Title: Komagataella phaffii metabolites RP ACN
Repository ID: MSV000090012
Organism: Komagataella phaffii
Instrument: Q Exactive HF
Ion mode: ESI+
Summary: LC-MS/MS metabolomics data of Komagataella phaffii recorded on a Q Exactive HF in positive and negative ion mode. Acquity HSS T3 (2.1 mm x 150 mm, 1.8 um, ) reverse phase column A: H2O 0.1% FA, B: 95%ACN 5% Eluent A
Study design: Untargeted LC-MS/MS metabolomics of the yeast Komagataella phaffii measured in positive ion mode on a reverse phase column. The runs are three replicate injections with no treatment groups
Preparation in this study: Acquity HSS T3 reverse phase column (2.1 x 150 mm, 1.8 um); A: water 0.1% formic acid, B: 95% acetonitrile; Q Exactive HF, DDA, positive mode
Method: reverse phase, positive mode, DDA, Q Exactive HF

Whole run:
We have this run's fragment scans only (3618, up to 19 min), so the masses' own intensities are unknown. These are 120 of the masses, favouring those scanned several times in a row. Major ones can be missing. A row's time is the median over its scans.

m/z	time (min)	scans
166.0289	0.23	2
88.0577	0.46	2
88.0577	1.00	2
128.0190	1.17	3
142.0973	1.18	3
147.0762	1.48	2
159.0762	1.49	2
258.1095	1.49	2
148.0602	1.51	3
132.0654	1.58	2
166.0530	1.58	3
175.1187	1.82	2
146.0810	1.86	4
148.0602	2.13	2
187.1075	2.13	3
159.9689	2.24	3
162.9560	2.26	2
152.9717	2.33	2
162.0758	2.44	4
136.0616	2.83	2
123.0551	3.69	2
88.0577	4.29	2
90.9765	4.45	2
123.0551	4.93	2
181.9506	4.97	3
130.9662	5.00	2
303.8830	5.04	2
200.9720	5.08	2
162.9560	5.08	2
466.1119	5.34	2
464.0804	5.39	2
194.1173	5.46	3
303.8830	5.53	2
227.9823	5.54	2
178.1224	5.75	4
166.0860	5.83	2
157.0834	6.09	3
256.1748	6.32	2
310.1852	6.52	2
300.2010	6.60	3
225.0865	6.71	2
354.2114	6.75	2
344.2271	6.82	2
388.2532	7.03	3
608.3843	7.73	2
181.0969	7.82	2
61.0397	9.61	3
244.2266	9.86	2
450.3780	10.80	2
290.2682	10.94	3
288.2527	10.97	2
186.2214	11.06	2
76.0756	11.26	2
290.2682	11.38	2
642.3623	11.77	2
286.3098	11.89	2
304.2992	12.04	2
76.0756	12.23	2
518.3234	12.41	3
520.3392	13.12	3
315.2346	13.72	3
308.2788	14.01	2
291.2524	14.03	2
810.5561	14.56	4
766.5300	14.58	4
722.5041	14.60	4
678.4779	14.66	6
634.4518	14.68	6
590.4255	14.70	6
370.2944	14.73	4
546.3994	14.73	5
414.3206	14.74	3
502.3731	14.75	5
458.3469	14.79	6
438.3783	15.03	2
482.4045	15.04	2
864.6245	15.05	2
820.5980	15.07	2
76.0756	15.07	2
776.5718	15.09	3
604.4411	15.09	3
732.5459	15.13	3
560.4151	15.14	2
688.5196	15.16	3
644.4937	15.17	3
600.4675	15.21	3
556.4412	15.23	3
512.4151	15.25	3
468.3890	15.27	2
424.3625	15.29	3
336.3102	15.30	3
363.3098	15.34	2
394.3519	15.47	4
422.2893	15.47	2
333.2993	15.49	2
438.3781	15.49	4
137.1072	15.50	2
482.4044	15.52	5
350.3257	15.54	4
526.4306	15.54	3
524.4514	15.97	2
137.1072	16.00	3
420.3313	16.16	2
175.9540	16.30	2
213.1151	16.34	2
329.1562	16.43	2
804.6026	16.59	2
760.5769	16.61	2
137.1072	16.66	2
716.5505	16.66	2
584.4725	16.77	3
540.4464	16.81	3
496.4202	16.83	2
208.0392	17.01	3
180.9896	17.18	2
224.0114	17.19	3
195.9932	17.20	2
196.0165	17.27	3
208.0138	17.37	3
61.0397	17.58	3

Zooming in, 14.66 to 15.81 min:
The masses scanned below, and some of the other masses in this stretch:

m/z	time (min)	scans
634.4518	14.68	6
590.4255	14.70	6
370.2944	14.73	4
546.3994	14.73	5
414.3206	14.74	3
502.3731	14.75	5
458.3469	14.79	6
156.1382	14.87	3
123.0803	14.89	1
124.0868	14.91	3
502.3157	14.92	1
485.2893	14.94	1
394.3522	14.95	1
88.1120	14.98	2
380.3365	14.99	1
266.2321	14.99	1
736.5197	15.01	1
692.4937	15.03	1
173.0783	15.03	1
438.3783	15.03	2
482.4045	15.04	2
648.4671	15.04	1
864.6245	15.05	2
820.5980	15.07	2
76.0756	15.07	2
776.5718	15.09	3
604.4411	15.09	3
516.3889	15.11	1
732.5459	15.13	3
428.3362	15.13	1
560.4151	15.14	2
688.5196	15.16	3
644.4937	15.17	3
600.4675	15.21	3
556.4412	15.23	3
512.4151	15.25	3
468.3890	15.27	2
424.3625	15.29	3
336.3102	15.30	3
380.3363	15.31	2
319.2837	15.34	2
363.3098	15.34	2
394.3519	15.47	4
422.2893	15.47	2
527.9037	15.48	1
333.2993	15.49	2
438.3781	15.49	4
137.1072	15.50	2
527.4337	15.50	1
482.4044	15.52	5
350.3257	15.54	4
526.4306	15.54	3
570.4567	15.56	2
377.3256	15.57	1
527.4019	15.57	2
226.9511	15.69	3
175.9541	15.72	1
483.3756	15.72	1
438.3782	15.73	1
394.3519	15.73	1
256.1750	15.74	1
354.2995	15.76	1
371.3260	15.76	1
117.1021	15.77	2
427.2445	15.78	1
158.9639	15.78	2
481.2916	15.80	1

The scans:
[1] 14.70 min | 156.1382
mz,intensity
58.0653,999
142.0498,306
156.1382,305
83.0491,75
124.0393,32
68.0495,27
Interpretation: Likely Triacetonamine, CC1(C)CC(=O)CC(C)(C)N1 (C9H17NO, [M+H]+).
Fragment ions: 156.1382 precursor; 83.0491 C5H7O+ loss of C4H11N; 58.0653 C3H8N+ loss of C6H10O
Structure candidates for C9H17NO [M+H]+, most likely first: Triacetonamine, CC1(C)CC(=O)CC(C)(C)N1: 0.80; not listed: 0.20

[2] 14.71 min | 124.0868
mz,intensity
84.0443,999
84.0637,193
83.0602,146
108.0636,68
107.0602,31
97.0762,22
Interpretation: Tentative composition C6H10N3+. A better scan would help confirm this. Much of the strong signal is not assigned to this ion.

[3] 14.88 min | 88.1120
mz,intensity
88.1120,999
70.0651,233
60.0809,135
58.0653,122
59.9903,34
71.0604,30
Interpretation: C5H14N+; most likely C5H13N as [M+H]+. No structure assigned.

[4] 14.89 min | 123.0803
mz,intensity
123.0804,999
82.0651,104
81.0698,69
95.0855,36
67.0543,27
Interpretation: The ion is C8H11O+. Possibly formed in the source.
Fragment ions: 123.0804 precursor; 95.0855 C7H11+ loss of CO; 81.0698 C6H9+ loss of C2H2O; 67.0543 C5H7+ loss of C3H4O

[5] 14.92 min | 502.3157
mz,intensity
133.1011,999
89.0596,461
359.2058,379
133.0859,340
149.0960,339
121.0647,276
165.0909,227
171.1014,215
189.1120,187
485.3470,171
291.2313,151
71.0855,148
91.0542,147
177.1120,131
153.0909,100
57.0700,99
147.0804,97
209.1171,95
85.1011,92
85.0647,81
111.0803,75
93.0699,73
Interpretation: Tentatively CCCc1ccc(C2OC(C(O)CO)C3OC(c4ccc(CCC)cc4)OC(CCC)C3O2)cc1 or a related isomer (C29H40O6, [M+NH4]+).
Fragment ions: 291.2313 C19H31O2+; 209.1171 C12H17O3+; 189.1120 C9H17O4+; 171.1014 C9H15O3+; 165.0909 C10H13O2+; 153.0909 C9H13O2+; 149.0960 C10H13O+; 147.0804 C10H11O+; 133.1011 C10H13+; 121.0647 C8H9O+; 111.0803 C7H11O+; 93.0699 C7H9+; 91.0542 C7H7+; 85.1011 C6H13+; 85.0647 C5H9O+; 71.0855 C5H11+; 57.0700 C4H9+
Structure candidates for C29H40O6 [M+NH4]+, most likely first: CCCc1ccc(C2OC(C(O)CO)C3OC(c4ccc(CCC)cc4)OC(CCC)C3O2)cc1: 0.24; not listed: 0.76

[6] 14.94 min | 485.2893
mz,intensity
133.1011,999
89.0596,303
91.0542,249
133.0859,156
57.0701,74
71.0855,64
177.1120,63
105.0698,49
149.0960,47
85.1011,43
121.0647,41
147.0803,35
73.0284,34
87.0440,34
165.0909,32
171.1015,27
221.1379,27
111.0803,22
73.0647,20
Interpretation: Elutes with scan 5, and the two masses fit one molecule, C29H40O6, as [M+NH4]+ there and [M+H]+ here. C29H40O6, [M+H]+: CCCc1ccc(C2OC(C(O)CO)C3OC(c4ccc(CCC)cc4)OC(CCC)C3O2)cc1 or an isomer (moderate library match).
Fragment ions: 149.0960 C10H13O+; 147.0803 C10H11O+; 133.1011 C10H13+; 111.0803 C7H11O+; 105.0698 C8H9+; 91.0542 C7H7+

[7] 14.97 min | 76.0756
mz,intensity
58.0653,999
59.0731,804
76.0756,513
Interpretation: Likely Trimethylamine N-oxide, C[N+](C)(C)[O-] or a close isomer (C3H9NO, [M+H]+).
Fragment ions: 76.0756 precursor; 58.0653 C3H8N+ loss of H2O
Structure candidates for C3H9NO [M+H]+, most likely first: Trimethylamine N-oxide, C[N+](C)(C)[O-]: 0.38; not listed: 0.62

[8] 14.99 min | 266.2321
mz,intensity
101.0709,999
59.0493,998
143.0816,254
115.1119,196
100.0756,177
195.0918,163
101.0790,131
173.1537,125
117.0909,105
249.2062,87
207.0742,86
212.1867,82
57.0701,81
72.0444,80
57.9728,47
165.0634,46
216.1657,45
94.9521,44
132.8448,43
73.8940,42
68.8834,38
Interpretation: C13H32NO4+; most likely C13H28O4 as [M+NH4]+. No structure assigned.
Fragment ions: 249.2062 C13H29O4+ loss of NH3; 173.1537 C10H21O2+; 117.0909 C6H13O2+; 115.1119 C7H15O+; 59.0493 C3H7O+; 57.0701 C4H9+
Structure candidates for C13H28O4 [M+NH4]+, most likely first: 3-[3-(3-butoxypropoxy)propoxy]propan-1-ol, CCCCOCCCOCCCOCCCO: 0.46; Tri(propylene glycol) butyl ether, CCCCOCC(C)OCC(C)OCC(C)O: 0.14; 2-[2-(2-butoxypropoxy)propoxy]propan-1-ol, CCCCOC(C)COC(C)COC(C)CO: 0.05; not listed: 0.35

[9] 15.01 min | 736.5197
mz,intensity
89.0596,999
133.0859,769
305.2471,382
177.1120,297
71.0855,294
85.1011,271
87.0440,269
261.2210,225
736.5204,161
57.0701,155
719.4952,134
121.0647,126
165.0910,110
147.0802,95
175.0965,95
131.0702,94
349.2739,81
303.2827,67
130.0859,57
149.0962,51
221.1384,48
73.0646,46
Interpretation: C38H74NO12+; most likely C38H70O12 as [M+NH4]+. No structure assigned.
Fragment ions: 736.5204 precursor; 719.4952 C38H71O12+ loss of NH3; 349.2739 C22H37O3+; 305.2471 C20H33O2+; 261.2210 C18H29O+; 221.1384 C10H21O5+; 177.1120 C8H17O4+; 175.0965 C8H15O4+; 165.0910 C10H13O2+; 149.0962 C10H13O+; 147.0802 C10H11O+; 133.0859 C6H13O3+; 131.0702 C6H11O3+; 121.0647 C8H9O+; 89.0596 C4H9O2+; 87.0440 C4H7O2+; 85.1011 C6H13+; 73.0646 C4H9O+; 71.0855 C5H11+; 57.0701 C4H9+
Structure candidates for C38H70O12 [M+NH4]+, most likely first: CCCCCCCCCCc1ccc(OCCOCCOCCOCCOCCOCCOCCOCCOCCOCCOCCO)cc1 (in silico): 0.12; not listed: 0.88

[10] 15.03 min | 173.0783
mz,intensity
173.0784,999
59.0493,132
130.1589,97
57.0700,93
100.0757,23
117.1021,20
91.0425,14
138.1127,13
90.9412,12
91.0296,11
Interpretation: Tentative composition C6H14NaO4+.
Fragment ions: 173.0784 precursor; 59.0493 C3H7O+ loss of C3H7NaO3; 57.0700 C4H9+ loss of C2H5NaO4
Structure candidates for C6H14O4 [M+Na]+, most likely first: Triethylene glycol, OCCOCCOCCO: 0.35; not listed: 0.65

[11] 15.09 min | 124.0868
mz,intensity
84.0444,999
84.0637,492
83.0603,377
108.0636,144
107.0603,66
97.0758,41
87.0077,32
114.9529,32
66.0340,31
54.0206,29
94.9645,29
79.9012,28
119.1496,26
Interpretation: Tentative composition C6H10N3+. Much of the strong signal is not assigned to this ion.

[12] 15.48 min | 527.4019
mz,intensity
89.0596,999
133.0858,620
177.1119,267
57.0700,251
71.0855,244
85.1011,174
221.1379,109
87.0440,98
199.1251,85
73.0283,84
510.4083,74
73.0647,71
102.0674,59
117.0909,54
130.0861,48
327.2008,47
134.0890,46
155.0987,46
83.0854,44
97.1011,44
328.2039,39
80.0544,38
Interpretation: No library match. Formula: undetermined. By mass alone: 133.0858 C6H13O3+, 117.0909 C6H13O2+, 89.0596 C4H9O2+, 87.0440 C4H7O2+, 85.1011 C6H13+, 73.0647 C4H9O+, 73.0283 C3H5O2+, 71.0855 C5H11+, 57.0700 C4H9+. Commonly read as 133.0858 (polyethylene glycol unit), 89.0596 (polyethylene glycol unit), though other structures fit.

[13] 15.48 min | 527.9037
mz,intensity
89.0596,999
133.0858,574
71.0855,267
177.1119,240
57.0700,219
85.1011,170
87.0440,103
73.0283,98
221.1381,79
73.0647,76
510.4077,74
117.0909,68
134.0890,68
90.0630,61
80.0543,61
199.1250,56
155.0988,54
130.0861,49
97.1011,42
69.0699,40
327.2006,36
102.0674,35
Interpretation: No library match. Formula: undetermined. By mass alone: 133.0858 C6H13O3+, 117.0909 C6H13O2+, 89.0596 C4H9O2+, 87.0440 C4H7O2+, 85.1011 C6H13+, 73.0647 C4H9O+, 73.0283 C3H5O2+, 71.0855 C5H11+, 57.0700 C4H9+. Commonly read as 133.0858 (polyethylene glycol unit), 89.0596 (polyethylene glycol unit), though other structures fit.

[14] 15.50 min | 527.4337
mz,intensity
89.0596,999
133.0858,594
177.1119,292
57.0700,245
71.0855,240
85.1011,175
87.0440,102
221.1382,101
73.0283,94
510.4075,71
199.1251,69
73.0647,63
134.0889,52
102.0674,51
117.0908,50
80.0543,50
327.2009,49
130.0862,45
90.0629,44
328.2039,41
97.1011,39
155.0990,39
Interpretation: Tentatively CCCCCCCCCCCCCOCCOCCOCCOCCOCCOCCOCCO or a related isomer (C27H56O8, [M+NH4]+). Likely class: Organooxygen compounds. The selected precursor is its M+1 isotope peak.

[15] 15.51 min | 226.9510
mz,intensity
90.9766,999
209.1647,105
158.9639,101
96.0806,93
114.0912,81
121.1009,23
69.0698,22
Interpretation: Likely salt cluster ion.

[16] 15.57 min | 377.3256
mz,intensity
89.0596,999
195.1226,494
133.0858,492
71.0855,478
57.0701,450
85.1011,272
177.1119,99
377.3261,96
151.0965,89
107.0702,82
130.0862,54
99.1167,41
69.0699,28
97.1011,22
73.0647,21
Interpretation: Tentatively 2-[2-[2-(2-tridecoxyethoxy)ethoxy]ethoxy]ethanol, CCCCCCCCCCCCCOCCOCCOCCOCCO or a related isomer (C21H44O5, [M+H]+).
Fragment ions: 377.3261 precursor; 195.1226 C8H19O5+ loss of C13H26; 151.0965 C6H15O4+; 107.0702 C4H11O3+; 99.1167 C7H15+; 85.1011 C6H13+; 71.0855 C5H11+; 57.0701 C4H9+

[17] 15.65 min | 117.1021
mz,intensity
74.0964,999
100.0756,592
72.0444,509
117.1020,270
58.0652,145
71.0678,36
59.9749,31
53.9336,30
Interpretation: The ion is C5H13N2O+.
Fragment ions: 117.1020 precursor; 100.0756 C5H10NO+ loss of NH3; 74.0964 C4H12N+ loss of HNCO; 72.0444 C3H6NO+ loss of C2H7N; 58.0652 C3H8N+ loss of C2H5NO

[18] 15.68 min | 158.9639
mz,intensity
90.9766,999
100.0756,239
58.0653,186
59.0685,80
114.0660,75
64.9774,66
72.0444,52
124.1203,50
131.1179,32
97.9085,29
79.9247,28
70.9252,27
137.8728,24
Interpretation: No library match. Formula: undetermined.

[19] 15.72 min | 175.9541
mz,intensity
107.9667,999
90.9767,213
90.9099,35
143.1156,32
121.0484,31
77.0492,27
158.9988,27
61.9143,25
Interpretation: Likely inorganic or metal-containing ion.

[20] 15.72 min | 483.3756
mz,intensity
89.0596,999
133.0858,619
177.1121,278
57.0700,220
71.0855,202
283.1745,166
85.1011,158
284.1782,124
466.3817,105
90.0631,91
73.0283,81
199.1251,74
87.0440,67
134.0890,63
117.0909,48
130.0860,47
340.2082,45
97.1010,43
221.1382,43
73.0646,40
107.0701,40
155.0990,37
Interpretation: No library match. Formula: undetermined. By mass alone: 133.0858 C6H13O3+, 89.0596 C4H9O2+, 87.0440 C4H7O2+, 85.1011 C6H13+, 73.0283 C3H5O2+, 71.0855 C5H11+, 57.0700 C4H9+. Commonly read as 133.0858 (polyethylene glycol unit), 89.0596 (polyethylene glycol unit), though other structures fit.

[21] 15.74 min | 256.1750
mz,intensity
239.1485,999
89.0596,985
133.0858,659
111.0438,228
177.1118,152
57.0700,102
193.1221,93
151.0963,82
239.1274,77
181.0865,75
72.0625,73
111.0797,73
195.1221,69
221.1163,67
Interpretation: Likely pentaethylene glycol, OCCOCCOCCOCCOCCO or a close isomer (C10H22O6, [M+NH4]+).
Fragment ions: 239.1485 C10H23O6+ loss of NH3; 195.1221 C8H19O5+ loss of C2H7NO; 177.1118 C8H17O4+; 151.0963 C6H15O4+ loss of C4H11NO2; 133.0858 C6H13O3+; 111.0797 C7H11O+; 111.0438 C6H7O2+; 89.0596 C4H9O2+; 57.0700 C4H9+
Structure candidates for C10H22O6 [M+NH4]+, most likely first: pentaethylene glycol, OCCOCCOCCOCCOCCO: 0.45; not listed: 0.55

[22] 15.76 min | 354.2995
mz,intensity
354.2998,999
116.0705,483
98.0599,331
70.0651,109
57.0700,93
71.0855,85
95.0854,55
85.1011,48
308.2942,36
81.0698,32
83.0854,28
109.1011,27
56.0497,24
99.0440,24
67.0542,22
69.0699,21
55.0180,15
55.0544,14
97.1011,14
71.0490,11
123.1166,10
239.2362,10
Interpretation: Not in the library, but it fragments like GABA-C16:0 (CCCCCCCCCCCCCCCC(=O)NCCCC(=O)O) offset by +12.0000 = +C. That gives C21H39NO3 ([M+H]+). The link is tentative.
Fragment ions: 354.2998 precursor; 116.0705 C5H10NO2+; 109.1011 C8H13+; 99.0440 C5H7O2+; 98.0599 C5H8NO+; 97.1011 C7H13+; 95.0854 C7H11+; 85.1011 C6H13+; 83.0854 C6H11+; 81.0698 C6H9+; 71.0855 C5H11+; 69.0699 C5H9+; 67.0542 C5H7+; 57.0700 C4H9+; 55.0544 C4H7+

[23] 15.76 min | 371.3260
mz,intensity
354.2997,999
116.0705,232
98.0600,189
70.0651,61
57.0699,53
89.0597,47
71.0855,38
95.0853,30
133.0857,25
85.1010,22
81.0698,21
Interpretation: Comes out with scan 22, and the two masses fit one molecule, C21H39NO3, as [M+H]+ there and [M+NH4]+ here. So this ion is probably C21H43N2O3+.
Fragment ions: 354.2997 C21H40NO3+ loss of NH3; 116.0705 C5H10NO2+; 98.0600 C5H8NO+; 70.0651 C4H8N+; 57.0699 C4H9+

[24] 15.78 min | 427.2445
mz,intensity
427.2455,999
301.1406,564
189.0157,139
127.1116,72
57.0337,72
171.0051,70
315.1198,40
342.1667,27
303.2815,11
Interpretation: C24H36NaO5+; most likely C24H36O5 as [M+Na]+. No structure assigned.
Fragment ions: 427.2455 precursor; 315.1198 C16H20NaO5+ loss of C8H16; 301.1406 C16H22NaO4+ loss of C8H14O; 189.0157 C8H6NaO4+; 127.1116 C8H15O+; 57.0337 C3H5O+
Structure candidates for C24H36O5 [M+Na]+, most likely first: 2-O-octanoyl 1-O-octyl benzene-1,2-dicarboxylate, CCCCCCCCOC(=O)c1ccccc1C(=O)OC(=O)CCCCCCC: 0.11; CCCCC(CC)COC(=O)c1ccccc1C(=O)OCC(CC)CCC(C)=O (in silico): 0.06; not listed: 0.83

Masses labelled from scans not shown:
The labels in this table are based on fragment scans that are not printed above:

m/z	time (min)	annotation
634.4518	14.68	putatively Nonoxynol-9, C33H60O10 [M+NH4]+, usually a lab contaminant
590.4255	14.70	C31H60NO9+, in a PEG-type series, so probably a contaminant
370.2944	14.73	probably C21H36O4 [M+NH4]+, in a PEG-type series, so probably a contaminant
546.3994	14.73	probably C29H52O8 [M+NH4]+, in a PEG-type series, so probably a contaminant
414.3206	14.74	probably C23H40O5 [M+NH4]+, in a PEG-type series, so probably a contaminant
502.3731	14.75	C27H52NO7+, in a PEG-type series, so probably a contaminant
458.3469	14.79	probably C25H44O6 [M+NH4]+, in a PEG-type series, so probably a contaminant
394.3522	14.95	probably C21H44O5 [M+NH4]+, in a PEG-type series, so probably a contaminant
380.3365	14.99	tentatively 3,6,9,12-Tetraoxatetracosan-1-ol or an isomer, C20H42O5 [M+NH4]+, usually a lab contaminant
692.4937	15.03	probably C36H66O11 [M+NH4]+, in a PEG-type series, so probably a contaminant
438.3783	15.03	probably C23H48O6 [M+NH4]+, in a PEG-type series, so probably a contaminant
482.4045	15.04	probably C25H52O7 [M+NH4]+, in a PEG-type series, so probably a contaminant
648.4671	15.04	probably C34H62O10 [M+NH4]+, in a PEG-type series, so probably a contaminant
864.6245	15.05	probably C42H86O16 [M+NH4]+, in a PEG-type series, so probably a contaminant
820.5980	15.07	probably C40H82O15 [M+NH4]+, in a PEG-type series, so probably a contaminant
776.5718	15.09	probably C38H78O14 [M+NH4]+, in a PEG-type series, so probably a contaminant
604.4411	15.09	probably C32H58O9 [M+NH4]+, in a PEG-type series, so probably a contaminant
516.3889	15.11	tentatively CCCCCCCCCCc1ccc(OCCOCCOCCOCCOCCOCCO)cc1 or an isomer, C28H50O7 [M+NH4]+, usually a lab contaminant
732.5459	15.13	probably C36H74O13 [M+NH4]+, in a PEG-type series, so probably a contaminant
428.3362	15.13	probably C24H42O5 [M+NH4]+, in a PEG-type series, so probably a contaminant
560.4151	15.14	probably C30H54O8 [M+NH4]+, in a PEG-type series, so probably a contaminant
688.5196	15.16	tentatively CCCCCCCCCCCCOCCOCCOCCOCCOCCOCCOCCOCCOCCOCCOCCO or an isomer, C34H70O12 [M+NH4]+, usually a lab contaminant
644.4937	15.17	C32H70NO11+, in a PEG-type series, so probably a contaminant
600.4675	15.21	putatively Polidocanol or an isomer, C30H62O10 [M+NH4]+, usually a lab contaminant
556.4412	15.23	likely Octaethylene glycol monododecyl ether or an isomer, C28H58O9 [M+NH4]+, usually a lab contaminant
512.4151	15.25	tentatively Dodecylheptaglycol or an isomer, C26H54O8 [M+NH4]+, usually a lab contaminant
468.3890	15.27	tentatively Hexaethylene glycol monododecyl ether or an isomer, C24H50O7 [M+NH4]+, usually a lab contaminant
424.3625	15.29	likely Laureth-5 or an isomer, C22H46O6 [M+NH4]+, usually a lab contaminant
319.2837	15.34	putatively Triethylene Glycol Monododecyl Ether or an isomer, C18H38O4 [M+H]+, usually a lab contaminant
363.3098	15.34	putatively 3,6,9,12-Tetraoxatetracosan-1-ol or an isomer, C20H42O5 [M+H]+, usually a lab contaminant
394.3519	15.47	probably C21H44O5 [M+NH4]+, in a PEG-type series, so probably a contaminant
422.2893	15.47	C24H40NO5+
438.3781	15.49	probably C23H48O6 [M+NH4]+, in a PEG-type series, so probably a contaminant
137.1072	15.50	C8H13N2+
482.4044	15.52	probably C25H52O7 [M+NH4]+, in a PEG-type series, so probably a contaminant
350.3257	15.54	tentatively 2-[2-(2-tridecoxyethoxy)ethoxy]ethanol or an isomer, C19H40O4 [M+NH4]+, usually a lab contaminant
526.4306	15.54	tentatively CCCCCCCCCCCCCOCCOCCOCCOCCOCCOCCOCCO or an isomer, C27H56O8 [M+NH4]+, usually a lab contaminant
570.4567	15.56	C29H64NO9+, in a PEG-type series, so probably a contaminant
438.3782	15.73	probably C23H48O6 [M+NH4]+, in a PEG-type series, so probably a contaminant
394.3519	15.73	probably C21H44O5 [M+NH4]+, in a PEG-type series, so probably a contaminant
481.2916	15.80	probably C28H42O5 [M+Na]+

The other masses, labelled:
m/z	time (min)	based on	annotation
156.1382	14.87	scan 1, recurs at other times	likely Triacetonamine, C9H17NO [M+H]+, usually a lab contaminant (perhaps background, or a peak's tail)
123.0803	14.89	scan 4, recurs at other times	C8H11O+ (perhaps background, or a peak's tail)
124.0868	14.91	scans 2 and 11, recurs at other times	tentatively C6H10N3+ (the spectrum may be mixed) (perhaps background, or a peak's tail)
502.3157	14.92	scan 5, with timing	probably [M+NH4]+ of the molecule that gives 485.2893 (C29H40O6)
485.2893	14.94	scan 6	tentatively CCCc1ccc(C2OC(C(O)CO)C3OC(c4ccc(CCC)cc4)OC(CCC)C3O2)cc1 or an isomer, C29H40O6 [M+H]+
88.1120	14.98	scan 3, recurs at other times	probably C5H13N [M+H]+ (perhaps background, or a peak's tail)
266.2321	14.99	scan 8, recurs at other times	probably C13H28O4 [M+NH4]+ (perhaps background, or a peak's tail)
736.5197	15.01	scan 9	probably C38H70O12 [M+NH4]+, in a PEG-type series, so probably a contaminant
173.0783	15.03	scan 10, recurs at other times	tentatively C6H14NaO4+ (perhaps background, or a peak's tail)
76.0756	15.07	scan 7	likely Trimethylamine N-oxide or an isomer, C3H9NO [M+H]+
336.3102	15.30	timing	probably [M+NH4]+ of the molecule that gives 319.2837 (putatively Triethylene Glycol Monododecyl Ether or an isomer), usually a lab contaminant
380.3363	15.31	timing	probably [M+NH4]+ of the molecule that gives 363.3098 (putatively 3,6,9,12-Tetraoxatetracosan-1-ol or an isomer), usually a lab contaminant
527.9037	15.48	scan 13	not assigned
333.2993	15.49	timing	probably [M+H]+ of the molecule that gives 350.3257 (tentatively 2-[2-(2-tridecoxyethoxy)ethoxy]ethanol or an isomer), usually a lab contaminant
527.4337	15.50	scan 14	perhaps an isotope peak of C27H60NO8+
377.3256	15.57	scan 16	tentatively 2-[2-[2-(2-tridecoxyethoxy)ethoxy]ethoxy]ethanol or an isomer, C21H44O5 [M+H]+, usually a lab contaminant
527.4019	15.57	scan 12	not assigned
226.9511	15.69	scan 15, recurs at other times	probably a salt cluster ion (perhaps background, or a peak's tail)
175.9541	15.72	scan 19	probably an inorganic or metal-containing ion
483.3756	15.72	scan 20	not assigned
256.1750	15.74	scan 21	likely pentaethylene glycol or an isomer, C10H22O6 [M+NH4]+, usually a lab contaminant
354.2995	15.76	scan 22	probably C21H39NO3 [M+H]+
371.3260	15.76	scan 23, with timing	probably [M+NH4]+ of the molecule that gives 354.2995 (C21H39NO3)
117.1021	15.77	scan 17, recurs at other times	C5H13N2O+ (perhaps background, or a peak's tail)
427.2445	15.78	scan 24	probably C24H36O5 [M+Na]+
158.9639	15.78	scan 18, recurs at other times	not assigned (perhaps background, or a peak's tail)

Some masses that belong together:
- At 14.94 min, 2 masses probably come from one molecule, tentatively CCCc1ccc(C2OC(C(O)CO)C3OC(c4ccc(CCC)cc4)OC(CCC)C3O2)cc1 or an isomer (C29H40O6): 485.2893 [M+H]+ and 502.3157 [M+NH4]+.
- At 15.34 min, 2 masses probably come from one molecule, putatively Triethylene Glycol Monododecyl Ether or an isomer (C18H38O4), usually a lab contaminant: 319.2837 [M+H]+ and 336.3102 [M+NH4]+.
- At 15.34 min, 2 masses probably come from one molecule, putatively 3,6,9,12-Tetraoxatetracosan-1-ol or an isomer (C20H42O5), usually a lab contaminant: 363.3098 [M+H]+ and 380.3363 [M+NH4]+.
- At 15.54 min, 2 masses probably come from one molecule, tentatively 2-[2-(2-tridecoxyethoxy)ethoxy]ethanol or an isomer (C19H40O4), usually a lab contaminant: 350.3257 [M+NH4]+ and 333.2993 [M+H]+.
- At 15.76 min, 2 masses probably come from one molecule, C21H39NO3: 354.2995 [M+H]+ and 371.3260 [M+NH4]+.